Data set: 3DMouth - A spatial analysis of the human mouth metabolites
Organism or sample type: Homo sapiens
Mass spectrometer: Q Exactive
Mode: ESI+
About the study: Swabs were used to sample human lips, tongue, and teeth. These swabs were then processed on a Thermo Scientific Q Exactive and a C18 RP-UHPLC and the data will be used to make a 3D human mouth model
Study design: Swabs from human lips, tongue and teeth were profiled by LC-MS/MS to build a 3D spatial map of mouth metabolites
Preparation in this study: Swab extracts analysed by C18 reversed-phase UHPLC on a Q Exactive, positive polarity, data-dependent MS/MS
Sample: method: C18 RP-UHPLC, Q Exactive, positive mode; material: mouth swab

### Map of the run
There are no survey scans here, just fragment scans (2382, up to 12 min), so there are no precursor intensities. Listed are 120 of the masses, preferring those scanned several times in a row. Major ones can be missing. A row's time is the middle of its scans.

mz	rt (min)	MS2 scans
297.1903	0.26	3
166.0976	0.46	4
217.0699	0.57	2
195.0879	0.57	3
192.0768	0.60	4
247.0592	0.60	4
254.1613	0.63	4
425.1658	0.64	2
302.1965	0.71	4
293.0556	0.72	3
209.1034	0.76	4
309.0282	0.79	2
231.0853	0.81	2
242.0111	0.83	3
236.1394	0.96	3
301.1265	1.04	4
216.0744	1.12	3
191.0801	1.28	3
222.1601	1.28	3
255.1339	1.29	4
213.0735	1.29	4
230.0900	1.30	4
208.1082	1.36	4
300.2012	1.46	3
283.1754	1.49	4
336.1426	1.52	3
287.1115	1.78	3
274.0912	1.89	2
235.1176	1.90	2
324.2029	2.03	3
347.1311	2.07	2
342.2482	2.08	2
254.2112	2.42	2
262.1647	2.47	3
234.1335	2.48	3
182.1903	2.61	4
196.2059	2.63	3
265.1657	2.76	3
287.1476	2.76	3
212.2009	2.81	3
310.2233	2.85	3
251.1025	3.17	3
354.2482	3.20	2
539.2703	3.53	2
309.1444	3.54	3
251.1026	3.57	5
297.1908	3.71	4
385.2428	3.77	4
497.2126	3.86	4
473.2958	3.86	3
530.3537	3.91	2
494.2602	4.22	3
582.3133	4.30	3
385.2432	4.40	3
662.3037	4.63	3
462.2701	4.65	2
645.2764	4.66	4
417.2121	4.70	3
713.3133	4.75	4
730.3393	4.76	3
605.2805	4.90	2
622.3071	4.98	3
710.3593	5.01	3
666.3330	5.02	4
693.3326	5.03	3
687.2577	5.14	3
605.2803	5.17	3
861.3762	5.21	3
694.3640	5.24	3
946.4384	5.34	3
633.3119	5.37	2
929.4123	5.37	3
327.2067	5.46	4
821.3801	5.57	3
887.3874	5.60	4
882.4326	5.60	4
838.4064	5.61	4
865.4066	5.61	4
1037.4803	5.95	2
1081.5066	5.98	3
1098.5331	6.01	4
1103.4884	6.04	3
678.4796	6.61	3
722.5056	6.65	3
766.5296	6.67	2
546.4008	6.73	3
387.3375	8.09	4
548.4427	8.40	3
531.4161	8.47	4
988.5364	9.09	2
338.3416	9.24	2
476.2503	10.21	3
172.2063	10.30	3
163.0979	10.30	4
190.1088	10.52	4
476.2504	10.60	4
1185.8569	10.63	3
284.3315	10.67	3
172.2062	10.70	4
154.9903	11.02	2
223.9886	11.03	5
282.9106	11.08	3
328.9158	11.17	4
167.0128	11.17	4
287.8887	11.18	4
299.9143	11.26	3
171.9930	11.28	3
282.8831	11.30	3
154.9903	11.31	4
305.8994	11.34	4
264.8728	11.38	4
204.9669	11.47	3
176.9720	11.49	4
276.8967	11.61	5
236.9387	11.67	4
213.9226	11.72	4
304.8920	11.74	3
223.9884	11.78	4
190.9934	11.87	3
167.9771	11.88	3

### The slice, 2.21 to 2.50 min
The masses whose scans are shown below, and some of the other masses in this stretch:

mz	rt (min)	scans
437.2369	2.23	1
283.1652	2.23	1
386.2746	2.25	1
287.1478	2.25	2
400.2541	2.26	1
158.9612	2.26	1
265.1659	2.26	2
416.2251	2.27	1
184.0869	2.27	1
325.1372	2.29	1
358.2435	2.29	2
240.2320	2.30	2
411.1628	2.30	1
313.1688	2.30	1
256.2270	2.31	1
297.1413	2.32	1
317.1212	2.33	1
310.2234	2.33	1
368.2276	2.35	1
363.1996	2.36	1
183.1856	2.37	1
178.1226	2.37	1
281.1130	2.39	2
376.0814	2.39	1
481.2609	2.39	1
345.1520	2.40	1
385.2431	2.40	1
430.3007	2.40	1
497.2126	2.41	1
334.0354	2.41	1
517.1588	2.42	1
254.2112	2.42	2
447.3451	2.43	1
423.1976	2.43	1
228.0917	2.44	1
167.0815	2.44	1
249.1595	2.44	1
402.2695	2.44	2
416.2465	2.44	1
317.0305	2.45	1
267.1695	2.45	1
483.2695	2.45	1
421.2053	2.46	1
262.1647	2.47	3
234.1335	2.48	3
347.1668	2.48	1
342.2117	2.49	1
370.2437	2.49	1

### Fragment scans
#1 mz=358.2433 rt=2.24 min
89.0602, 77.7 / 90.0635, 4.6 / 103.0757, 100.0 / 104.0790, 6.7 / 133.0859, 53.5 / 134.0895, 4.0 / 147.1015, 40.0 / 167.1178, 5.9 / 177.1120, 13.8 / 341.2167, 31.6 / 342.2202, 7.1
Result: Likely COCCOCCOCCOCCOCCOCCOCCO (C15H32O8, [M+NH4]+). Estimated probability 0.76.
Chance of each structure for C15H32O8 [M+NH4]+:
COCCOCCOCCOCCOCCOCCOCCO: 0.76
none of these: 0.24
Fragment ions:
m/z 89.0602 C4H9O2+
m/z 103.0757 C5H11O2+ (piece *CCOCCOC)
m/z 147.1015 C7H15O3+ (piece *CCOCCOCCOC)
m/z 177.1120 C8H17O4+
m/z 341.2167 C15H33O8+ (loss of NH3)

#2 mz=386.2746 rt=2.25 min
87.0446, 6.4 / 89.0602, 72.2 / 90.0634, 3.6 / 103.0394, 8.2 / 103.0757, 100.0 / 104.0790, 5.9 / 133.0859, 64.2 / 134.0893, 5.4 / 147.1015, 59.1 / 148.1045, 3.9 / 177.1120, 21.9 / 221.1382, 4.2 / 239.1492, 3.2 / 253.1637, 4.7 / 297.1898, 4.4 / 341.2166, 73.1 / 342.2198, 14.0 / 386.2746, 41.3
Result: Ion formula probably C17H40NO8+. Estimated probability 0.59.
Fragment ions:
m/z 87.0446 C4H7O2+
m/z 89.0602 C4H9O2+
m/z 103.0394 C4H7O3+
m/z 103.0757 C5H11O2+
m/z 147.1015 C7H15O3+
m/z 177.1120 C8H17O4+
m/z 253.1637 C11H25O6+
m/z 297.1898 C13H29O7+ (loss of C4H11NO)
m/z 341.2166 C15H33O8+ (loss of C2H7N)
m/z 386.2746 C17H40NO8+ (precursor)

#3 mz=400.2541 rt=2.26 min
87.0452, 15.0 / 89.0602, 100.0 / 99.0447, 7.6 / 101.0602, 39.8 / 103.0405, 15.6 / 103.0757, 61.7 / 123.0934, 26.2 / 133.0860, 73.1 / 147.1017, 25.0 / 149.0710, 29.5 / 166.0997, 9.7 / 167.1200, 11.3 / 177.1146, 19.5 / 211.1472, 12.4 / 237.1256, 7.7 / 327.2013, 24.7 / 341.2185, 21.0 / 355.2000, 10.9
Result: C17H38NO9+; most likely C17H34O9 as [M+NH4]+. No structure assigned. This scan alone may not settle the call. Estimated probability 0.77.
Fragment ions:
m/z 87.0452 C4H7O2+
m/z 89.0602 C4H9O2+
m/z 99.0447 C5H7O2+
m/z 101.0602 C5H9O2+
m/z 103.0405 C4H7O3+
m/z 103.0757 C5H11O2+
m/z 147.1017 C7H15O3+
m/z 211.1472 C16H19+
m/z 327.2013 C14H31O8+ (loss of C3H7NO)
m/z 341.2185 C15H33O8+ (loss of C2H5NO)
m/z 355.2000 C15H31O9+ (loss of C2H7N)

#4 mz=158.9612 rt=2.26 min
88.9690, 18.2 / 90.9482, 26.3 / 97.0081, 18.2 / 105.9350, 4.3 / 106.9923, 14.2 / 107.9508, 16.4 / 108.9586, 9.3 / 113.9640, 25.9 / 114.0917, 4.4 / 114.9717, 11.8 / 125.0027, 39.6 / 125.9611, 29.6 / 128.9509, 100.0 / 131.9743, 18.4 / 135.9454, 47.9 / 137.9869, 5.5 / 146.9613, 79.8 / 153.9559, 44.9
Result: Reads as inorganic or metal-containing ion. Estimated probability 0.80.

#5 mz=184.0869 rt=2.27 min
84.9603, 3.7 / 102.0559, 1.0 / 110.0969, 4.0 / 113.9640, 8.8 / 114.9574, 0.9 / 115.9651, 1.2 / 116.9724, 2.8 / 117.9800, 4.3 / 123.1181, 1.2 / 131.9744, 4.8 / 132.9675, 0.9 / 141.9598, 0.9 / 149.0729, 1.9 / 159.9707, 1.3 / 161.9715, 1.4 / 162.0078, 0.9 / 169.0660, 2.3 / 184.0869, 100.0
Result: Reads as inorganic or metal-containing ion. Estimated probability 0.80.

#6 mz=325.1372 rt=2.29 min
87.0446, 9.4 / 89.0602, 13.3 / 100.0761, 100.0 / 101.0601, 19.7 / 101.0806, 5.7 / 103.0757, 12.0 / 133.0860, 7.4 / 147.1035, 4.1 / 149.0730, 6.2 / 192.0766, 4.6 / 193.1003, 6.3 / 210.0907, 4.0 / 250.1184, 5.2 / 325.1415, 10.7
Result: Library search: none. No formula scored well. Fragments with one fitting formula: 89.0602 C4H9O2+, 87.0446 C4H7O2+.

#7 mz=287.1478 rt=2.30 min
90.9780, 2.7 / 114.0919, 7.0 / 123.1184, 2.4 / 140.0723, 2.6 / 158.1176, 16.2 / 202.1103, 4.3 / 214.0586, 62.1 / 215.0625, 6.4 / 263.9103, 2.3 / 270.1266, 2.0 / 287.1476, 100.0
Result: Ion formula probably C13H20N4NaO2+. Another ion of the same compound would help confirm this. Estimated probability 0.76.
Fragment ions:
m/z 90.9780 C3NaO2+
m/z 114.0919 C6H12NO+
m/z 140.0723 C7H10NO2+
m/z 158.1176 C8H16NO2+
m/z 214.0586 C9H9N3NaO2+ (loss of C4H11N)
m/z 287.1476 C13H20N4NaO2+ (precursor)

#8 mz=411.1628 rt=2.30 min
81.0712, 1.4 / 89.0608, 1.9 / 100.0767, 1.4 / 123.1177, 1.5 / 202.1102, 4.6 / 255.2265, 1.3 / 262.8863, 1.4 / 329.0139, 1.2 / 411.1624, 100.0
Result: Composition C18H28NaO9+; not identified further. Another ion of the same compound would help confirm this.

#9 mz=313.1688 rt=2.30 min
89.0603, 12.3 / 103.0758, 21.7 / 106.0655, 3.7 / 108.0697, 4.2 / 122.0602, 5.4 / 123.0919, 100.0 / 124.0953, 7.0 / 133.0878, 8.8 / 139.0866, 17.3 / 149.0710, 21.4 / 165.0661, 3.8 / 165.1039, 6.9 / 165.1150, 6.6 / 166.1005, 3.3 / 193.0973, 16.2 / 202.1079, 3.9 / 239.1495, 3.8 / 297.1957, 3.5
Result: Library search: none. Candidate ion formulas, none certain: C14H25N4O2S+, score 0.10. Fragments with one fitting formula: 89.0603 C4H9O2+.

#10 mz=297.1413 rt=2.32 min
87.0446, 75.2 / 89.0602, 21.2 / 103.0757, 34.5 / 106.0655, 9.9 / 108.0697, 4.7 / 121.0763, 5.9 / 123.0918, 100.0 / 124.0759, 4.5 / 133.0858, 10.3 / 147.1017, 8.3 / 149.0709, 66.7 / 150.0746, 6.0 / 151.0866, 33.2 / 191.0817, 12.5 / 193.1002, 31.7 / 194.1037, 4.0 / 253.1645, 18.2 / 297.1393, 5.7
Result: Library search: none. No formula scored well. Fragments with one fitting formula: 89.0602 C4H9O2+, 87.0446 C4H7O2+.

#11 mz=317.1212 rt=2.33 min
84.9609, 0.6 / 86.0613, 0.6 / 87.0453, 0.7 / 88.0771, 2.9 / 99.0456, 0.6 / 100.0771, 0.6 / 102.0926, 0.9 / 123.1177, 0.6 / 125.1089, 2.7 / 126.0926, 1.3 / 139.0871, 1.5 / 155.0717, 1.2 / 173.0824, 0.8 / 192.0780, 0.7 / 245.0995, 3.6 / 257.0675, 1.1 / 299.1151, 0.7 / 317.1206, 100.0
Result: Ion formula probably C12H22NaO8+. This scan alone may not settle the call.

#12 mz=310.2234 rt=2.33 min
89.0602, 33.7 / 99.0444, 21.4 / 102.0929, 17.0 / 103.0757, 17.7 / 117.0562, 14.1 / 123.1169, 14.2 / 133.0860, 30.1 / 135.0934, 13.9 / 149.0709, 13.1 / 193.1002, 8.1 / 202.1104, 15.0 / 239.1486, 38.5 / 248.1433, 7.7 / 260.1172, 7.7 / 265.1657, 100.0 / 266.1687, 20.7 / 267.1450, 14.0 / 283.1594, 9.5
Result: Ion formula probably C14H32NO6+. Another ion of the same compound would help confirm this. Estimated probability 0.66.
Fragment ions:
m/z 89.0602 C4H9O2+
m/z 99.0444 C5H7O2+
m/z 102.0929 C5H12NO+
m/z 103.0757 C5H11O2+
m/z 117.0562 C5H9O3+
m/z 123.1169 C9H15+
m/z 239.1486 C10H23O6+ (loss of C4H9N)
m/z 265.1657 C12H25O6+ (loss of C2H7N)

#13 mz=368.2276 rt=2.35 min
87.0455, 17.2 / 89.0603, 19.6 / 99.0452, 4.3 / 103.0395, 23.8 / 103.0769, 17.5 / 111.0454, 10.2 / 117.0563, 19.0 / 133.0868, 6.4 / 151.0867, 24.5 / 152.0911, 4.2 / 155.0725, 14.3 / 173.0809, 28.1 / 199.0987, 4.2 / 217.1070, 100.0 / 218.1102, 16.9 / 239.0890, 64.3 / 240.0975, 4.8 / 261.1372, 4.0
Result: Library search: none. No formula scored well. Fragments with one fitting formula: 103.0769 C5H11O2+, 89.0603 C4H9O2+, 87.0455 C4H7O2+.

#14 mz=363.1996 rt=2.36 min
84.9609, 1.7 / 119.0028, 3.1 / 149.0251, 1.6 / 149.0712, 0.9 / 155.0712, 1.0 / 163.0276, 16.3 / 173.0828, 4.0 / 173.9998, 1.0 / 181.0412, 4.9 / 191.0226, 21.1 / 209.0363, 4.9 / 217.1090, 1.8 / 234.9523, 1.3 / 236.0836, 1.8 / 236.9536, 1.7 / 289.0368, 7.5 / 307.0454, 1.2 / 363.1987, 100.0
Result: Appears at about the same time as scan 1, and the two masses fit one molecule, C15H32O8, as [M+NH4]+ there and [M+Na]+ here. The ion is then C15H32NaO8+.

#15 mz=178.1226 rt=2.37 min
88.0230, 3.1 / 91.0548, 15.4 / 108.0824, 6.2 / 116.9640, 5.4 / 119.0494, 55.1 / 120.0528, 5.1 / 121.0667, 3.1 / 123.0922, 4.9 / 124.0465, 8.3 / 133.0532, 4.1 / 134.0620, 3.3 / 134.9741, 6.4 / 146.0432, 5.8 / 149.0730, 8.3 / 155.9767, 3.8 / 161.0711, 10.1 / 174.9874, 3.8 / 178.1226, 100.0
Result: C11H16NO+; most likely C11H15NO as [M+H]+. No structure assigned. Estimated probability 0.85.
Fragment ions:
m/z 91.0548 C7H7+ (loss of C4H9NO)
m/z 108.0824 C7H10N+ (loss of C4H6O)
m/z 119.0494 C8H7O+ (loss of C3H9N)
m/z 121.0667 C8H9O+ (loss of C3H7N)
m/z 134.0620 C8H8NO+ (loss of C3H8)
m/z 178.1226 C11H16NO+ (precursor)

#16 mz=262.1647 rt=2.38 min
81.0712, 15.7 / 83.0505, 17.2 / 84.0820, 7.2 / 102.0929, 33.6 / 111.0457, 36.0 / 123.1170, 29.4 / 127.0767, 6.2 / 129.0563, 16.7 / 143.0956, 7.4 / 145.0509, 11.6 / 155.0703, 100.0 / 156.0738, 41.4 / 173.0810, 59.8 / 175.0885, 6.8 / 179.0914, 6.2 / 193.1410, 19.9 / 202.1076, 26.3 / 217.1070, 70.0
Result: C12H24NO5+; most likely C12H23NO5 as [M+H]+. No structure assigned. This scan alone may not settle the call. Estimated probability 0.81.
Fragment ions:
m/z 81.0712 C6H9+
m/z 83.0505 C5H7O+
m/z 84.0820 C5H10N+
m/z 102.0929 C5H12NO+
m/z 111.0457 C6H7O2+
m/z 123.1170 C9H15+
m/z 127.0767 C7H11O2+
m/z 129.0563 C6H9O3+
m/z 145.0509 C6H9O4+
m/z 179.0914 C7H15O5+ (loss of C5H9N)
m/z 202.1076 C9H16NO4+ (loss of C3H8O)
m/z 217.1070 C10H17O5+ (loss of C2H7N)

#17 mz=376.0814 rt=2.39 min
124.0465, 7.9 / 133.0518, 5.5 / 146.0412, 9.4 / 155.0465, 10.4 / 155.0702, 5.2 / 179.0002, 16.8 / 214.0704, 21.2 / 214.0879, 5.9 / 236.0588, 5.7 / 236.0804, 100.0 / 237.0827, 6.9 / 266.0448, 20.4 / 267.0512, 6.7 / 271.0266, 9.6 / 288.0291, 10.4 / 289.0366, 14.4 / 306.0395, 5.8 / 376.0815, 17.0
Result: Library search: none. Candidate ion formulas, none certain: C13H18N3O8S+, score 0.35.

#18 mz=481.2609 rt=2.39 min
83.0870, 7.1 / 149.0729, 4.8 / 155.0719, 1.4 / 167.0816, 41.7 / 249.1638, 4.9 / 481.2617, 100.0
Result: Composition C20H42NaO11+; not identified further. Another ion of the same compound would help confirm this.

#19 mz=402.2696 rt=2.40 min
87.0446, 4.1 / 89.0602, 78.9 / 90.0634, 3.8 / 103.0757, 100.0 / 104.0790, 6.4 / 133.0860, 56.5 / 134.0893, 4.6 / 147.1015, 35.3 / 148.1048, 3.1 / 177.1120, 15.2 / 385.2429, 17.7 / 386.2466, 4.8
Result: Likely COCCOCCOCCOCCOCCOCCOCCOCCO (C17H36O9, [M+NH4]+). Estimated probability 0.77. Class: Organooxygen compounds.
Chance of each structure for C17H36O9 [M+NH4]+:
COCCOCCOCCOCCOCCOCCOCCOCCO: 0.77
none of these: 0.23
Fragment ions:
m/z 87.0446 C4H7O2+
m/z 89.0602 C4H9O2+
m/z 103.0757 C5H11O2+ (piece *CCOCCOC)
m/z 147.1015 C7H15O3+ (piece *CCOCCOCCOC)
m/z 177.1120 C8H17O4+
m/z 385.2429 C17H37O9+ (loss of NH3)

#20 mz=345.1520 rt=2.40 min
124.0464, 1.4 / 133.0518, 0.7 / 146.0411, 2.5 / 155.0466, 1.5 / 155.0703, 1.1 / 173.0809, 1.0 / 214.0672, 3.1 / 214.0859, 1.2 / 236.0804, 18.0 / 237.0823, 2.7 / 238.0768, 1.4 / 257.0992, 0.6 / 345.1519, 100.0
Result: Ion formula probably C14H26NaO8+. This scan alone may not settle the call.

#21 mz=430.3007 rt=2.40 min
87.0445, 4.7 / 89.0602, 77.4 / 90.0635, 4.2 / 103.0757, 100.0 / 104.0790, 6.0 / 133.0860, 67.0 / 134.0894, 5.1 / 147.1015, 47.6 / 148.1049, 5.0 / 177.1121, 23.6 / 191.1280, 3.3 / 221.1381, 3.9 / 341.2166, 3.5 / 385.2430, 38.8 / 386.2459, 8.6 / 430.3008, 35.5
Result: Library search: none. No formula scored well. Neutral losses: C2H7N to 385.2430. Fragments with one fitting formula: 89.0602 C4H9O2+.

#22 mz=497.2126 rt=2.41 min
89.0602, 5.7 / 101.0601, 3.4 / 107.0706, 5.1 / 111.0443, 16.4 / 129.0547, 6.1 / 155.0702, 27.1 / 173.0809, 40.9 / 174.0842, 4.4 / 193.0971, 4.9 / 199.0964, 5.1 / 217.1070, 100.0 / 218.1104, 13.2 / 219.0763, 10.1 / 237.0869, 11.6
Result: Reads as magnesium adduct ion (MgC17H37N4O9S+). This scan alone may not settle the call. Estimated probability 0.73.

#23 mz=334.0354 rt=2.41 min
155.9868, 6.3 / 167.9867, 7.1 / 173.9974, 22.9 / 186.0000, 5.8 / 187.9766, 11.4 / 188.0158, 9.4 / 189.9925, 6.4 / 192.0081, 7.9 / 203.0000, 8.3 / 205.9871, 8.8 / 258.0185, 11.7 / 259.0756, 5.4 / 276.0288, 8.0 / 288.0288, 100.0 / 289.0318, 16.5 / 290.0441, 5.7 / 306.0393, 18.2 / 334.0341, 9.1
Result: Reads as iron adduct ion (FeC11H18O8+). Estimated probability 0.80.

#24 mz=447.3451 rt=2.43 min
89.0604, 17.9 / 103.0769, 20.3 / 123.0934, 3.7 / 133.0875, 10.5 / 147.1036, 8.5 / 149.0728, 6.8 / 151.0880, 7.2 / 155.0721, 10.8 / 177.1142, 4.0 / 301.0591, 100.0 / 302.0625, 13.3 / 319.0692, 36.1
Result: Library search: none. No formula scored well. Fragments with one fitting formula: 103.0769 C5H11O2+, 89.0604 C4H9O2+.

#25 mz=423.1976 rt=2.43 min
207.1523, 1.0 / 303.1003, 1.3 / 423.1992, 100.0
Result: Appears at about the same time as scan 19, and together they fit one molecule, C17H36O9, as [M+NH4]+ there and [M+K]+ here. So this ion is probably C17H36KO9+.

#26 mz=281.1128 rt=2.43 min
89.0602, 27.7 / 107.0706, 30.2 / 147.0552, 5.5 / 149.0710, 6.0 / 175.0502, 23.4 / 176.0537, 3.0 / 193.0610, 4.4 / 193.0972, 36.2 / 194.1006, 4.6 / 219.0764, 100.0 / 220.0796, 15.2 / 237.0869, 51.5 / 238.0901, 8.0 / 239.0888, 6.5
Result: Ion formula probably C13H17N2O5+. Another ion of the same compound would help confirm this. Estimated probability 0.53.
Fragment ions:
m/z 89.0602 C4H9O2+
m/z 107.0706 C4H11O3+
m/z 147.0552 C8H7N2O+
m/z 149.0710 C8H9N2O+
m/z 175.0502 C9H7N2O2+
m/z 193.0610 C9H9N2O3+ (loss of C4H8O2)
m/z 193.0972 C10H13N2O2+ (loss of C3H4O3)
m/z 219.0764 C11H11N2O3+ (loss of C2H6O2)
m/z 237.0869 C11H13N2O4+ (loss of C2H4O)

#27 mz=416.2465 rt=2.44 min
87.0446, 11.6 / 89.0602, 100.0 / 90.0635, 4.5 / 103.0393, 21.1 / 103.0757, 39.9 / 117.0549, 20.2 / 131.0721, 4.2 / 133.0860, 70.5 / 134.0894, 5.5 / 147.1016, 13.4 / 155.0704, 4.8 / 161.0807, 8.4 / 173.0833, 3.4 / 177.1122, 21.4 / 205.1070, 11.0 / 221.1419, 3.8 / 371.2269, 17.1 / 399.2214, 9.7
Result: [M+NH4]+ of C17H34O10; a weak lead is COC(=O)COCCOCCOCCOCCOCCOCCOCCO or something close to it. Estimated probability 0.50.
Fragment ions:
m/z 87.0446 C4H7O2+
m/z 89.0602 C4H9O2+
m/z 103.0393 C4H7O3+
m/z 103.0757 C5H11O2+
m/z 117.0549 C5H9O3+
m/z 131.0721 C6H11O3+
m/z 147.1016 C7H15O3+
m/z 161.0807 C7H13O4+
m/z 177.1122 C8H17O4+
m/z 205.1070 C9H17O5+
m/z 371.2269 C16H35O9+ (loss of CH3NO)
m/z 399.2214 C17H35O10+ (loss of NH3)

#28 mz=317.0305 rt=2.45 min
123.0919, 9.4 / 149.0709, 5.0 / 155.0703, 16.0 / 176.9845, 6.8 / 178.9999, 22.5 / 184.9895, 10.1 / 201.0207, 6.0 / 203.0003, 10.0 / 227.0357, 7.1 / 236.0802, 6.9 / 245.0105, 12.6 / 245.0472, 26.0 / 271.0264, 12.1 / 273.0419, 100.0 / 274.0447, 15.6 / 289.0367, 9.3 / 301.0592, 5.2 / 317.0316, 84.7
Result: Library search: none. Candidate ion formulas, none certain: C12H13O8S+, score 0.11. Neutral losses: CO2 to 273.0419, CH2O2 to 271.0264, C5H8O4 to 184.9895.

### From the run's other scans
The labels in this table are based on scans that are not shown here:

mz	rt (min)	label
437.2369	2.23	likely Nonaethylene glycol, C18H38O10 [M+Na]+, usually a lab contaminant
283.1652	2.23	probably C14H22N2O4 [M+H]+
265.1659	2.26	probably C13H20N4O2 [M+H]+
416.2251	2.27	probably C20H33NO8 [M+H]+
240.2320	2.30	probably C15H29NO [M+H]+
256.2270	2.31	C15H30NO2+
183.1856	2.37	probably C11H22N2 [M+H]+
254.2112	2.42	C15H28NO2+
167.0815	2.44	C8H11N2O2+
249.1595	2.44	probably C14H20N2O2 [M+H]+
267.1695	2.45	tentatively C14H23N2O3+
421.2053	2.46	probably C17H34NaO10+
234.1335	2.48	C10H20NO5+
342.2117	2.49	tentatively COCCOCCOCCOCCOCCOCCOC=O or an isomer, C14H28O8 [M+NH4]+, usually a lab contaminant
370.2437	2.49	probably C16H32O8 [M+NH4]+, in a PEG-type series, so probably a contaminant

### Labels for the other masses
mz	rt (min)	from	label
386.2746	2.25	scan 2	tentatively C17H40NO8+, in a PEG-type series, so probably a contaminant
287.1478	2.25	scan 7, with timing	probably [M+Na]+ of the molecule that gives 265.1659 (C13H20N4O2)
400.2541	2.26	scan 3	probably C17H34O9 [M+NH4]+
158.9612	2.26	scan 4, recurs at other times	probably an inorganic or metal-containing ion (perhaps background, or a peak's tail)
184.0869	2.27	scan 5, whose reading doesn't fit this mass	unlabelled
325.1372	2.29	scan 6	unlabelled
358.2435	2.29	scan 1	likely COCCOCCOCCOCCOCCOCCOCCO, C15H32O8 [M+NH4]+, usually a lab contaminant
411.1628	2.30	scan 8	probably C18H28NaO9+
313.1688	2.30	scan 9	unlabelled
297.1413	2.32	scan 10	unlabelled
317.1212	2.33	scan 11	tentatively C12H22NaO8+
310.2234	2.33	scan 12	tentatively C14H32NO6+
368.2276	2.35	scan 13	unlabelled
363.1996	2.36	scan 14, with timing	probably [M+Na]+ of the molecule that gives 358.2435 (likely COCCOCCOCCOCCOCCOCCOCCO), usually a lab contaminant
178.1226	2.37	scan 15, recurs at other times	probably C11H15NO [M+H]+ (perhaps background, or a peak's tail)
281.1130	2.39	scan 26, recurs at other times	tentatively C13H17N2O5+ (perhaps background, or a peak's tail)
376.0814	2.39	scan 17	unlabelled
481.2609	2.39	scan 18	probably C20H42NaO11+
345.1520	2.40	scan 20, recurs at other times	tentatively C14H26NaO8+ (perhaps background, or a peak's tail)
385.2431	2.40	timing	probably [M+H]+ of the molecule that gives 402.2695 (likely COCCOCCOCCOCCOCCOCCOCCOCCO), usually a lab contaminant
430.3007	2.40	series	probably a PEG-type polymer or detergent, in a series with steps of C2H4O
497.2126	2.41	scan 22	probably a magnesium adduct ion
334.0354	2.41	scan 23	probably an iron adduct ion
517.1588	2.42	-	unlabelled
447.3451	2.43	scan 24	unlabelled
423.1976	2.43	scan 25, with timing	probably [M+K]+ of the molecule that gives 402.2695 (likely COCCOCCOCCOCCOCCOCCOCCOCCO), usually a lab contaminant
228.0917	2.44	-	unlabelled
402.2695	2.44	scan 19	likely COCCOCCOCCOCCOCCOCCOCCOCCO, C17H36O9 [M+NH4]+, usually a lab contaminant
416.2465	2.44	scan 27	tentatively COC(=O)COCCOCCOCCOCCOCCOCCOCCO or an isomer, C17H34O10 [M+NH4]+, usually a lab contaminant
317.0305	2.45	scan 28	unlabelled
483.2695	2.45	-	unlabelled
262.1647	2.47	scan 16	probably C12H23NO5 [M+H]+, in a PEG-type series, so probably a contaminant
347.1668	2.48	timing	probably [M+Na]+ of the molecule that gives 342.2117 (tentatively COCCOCCOCCOCCOCCOCCOC=O or an isomer), usually a lab contaminant

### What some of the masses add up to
- At 2.26 min, 2 masses probably come from one molecule, C13H20N4O2: 265.1659 [M+H]+ and 287.1478 [M+Na]+.
- At 2.29 min, 2 masses probably come from one molecule, likely COCCOCCOCCOCCOCCOCCOCCO (C15H32O8), usually a lab contaminant: 358.2435 [M+NH4]+ and 363.1996 [M+Na]+.
- At 2.44 min, 3 masses probably come from one molecule, likely COCCOCCOCCOCCOCCOCCOCCOCCO (C17H36O9), usually a lab contaminant: 402.2695 [M+NH4]+, 385.2431 [M+H]+ and 423.1976 [M+K]+.
- At 2.49 min, 2 masses probably come from one molecule, tentatively COCCOCCOCCOCCOCCOCCOC=O or an isomer (C14H28O8), usually a lab contaminant: 342.2117 [M+NH4]+ and 347.1668 [M+Na]+.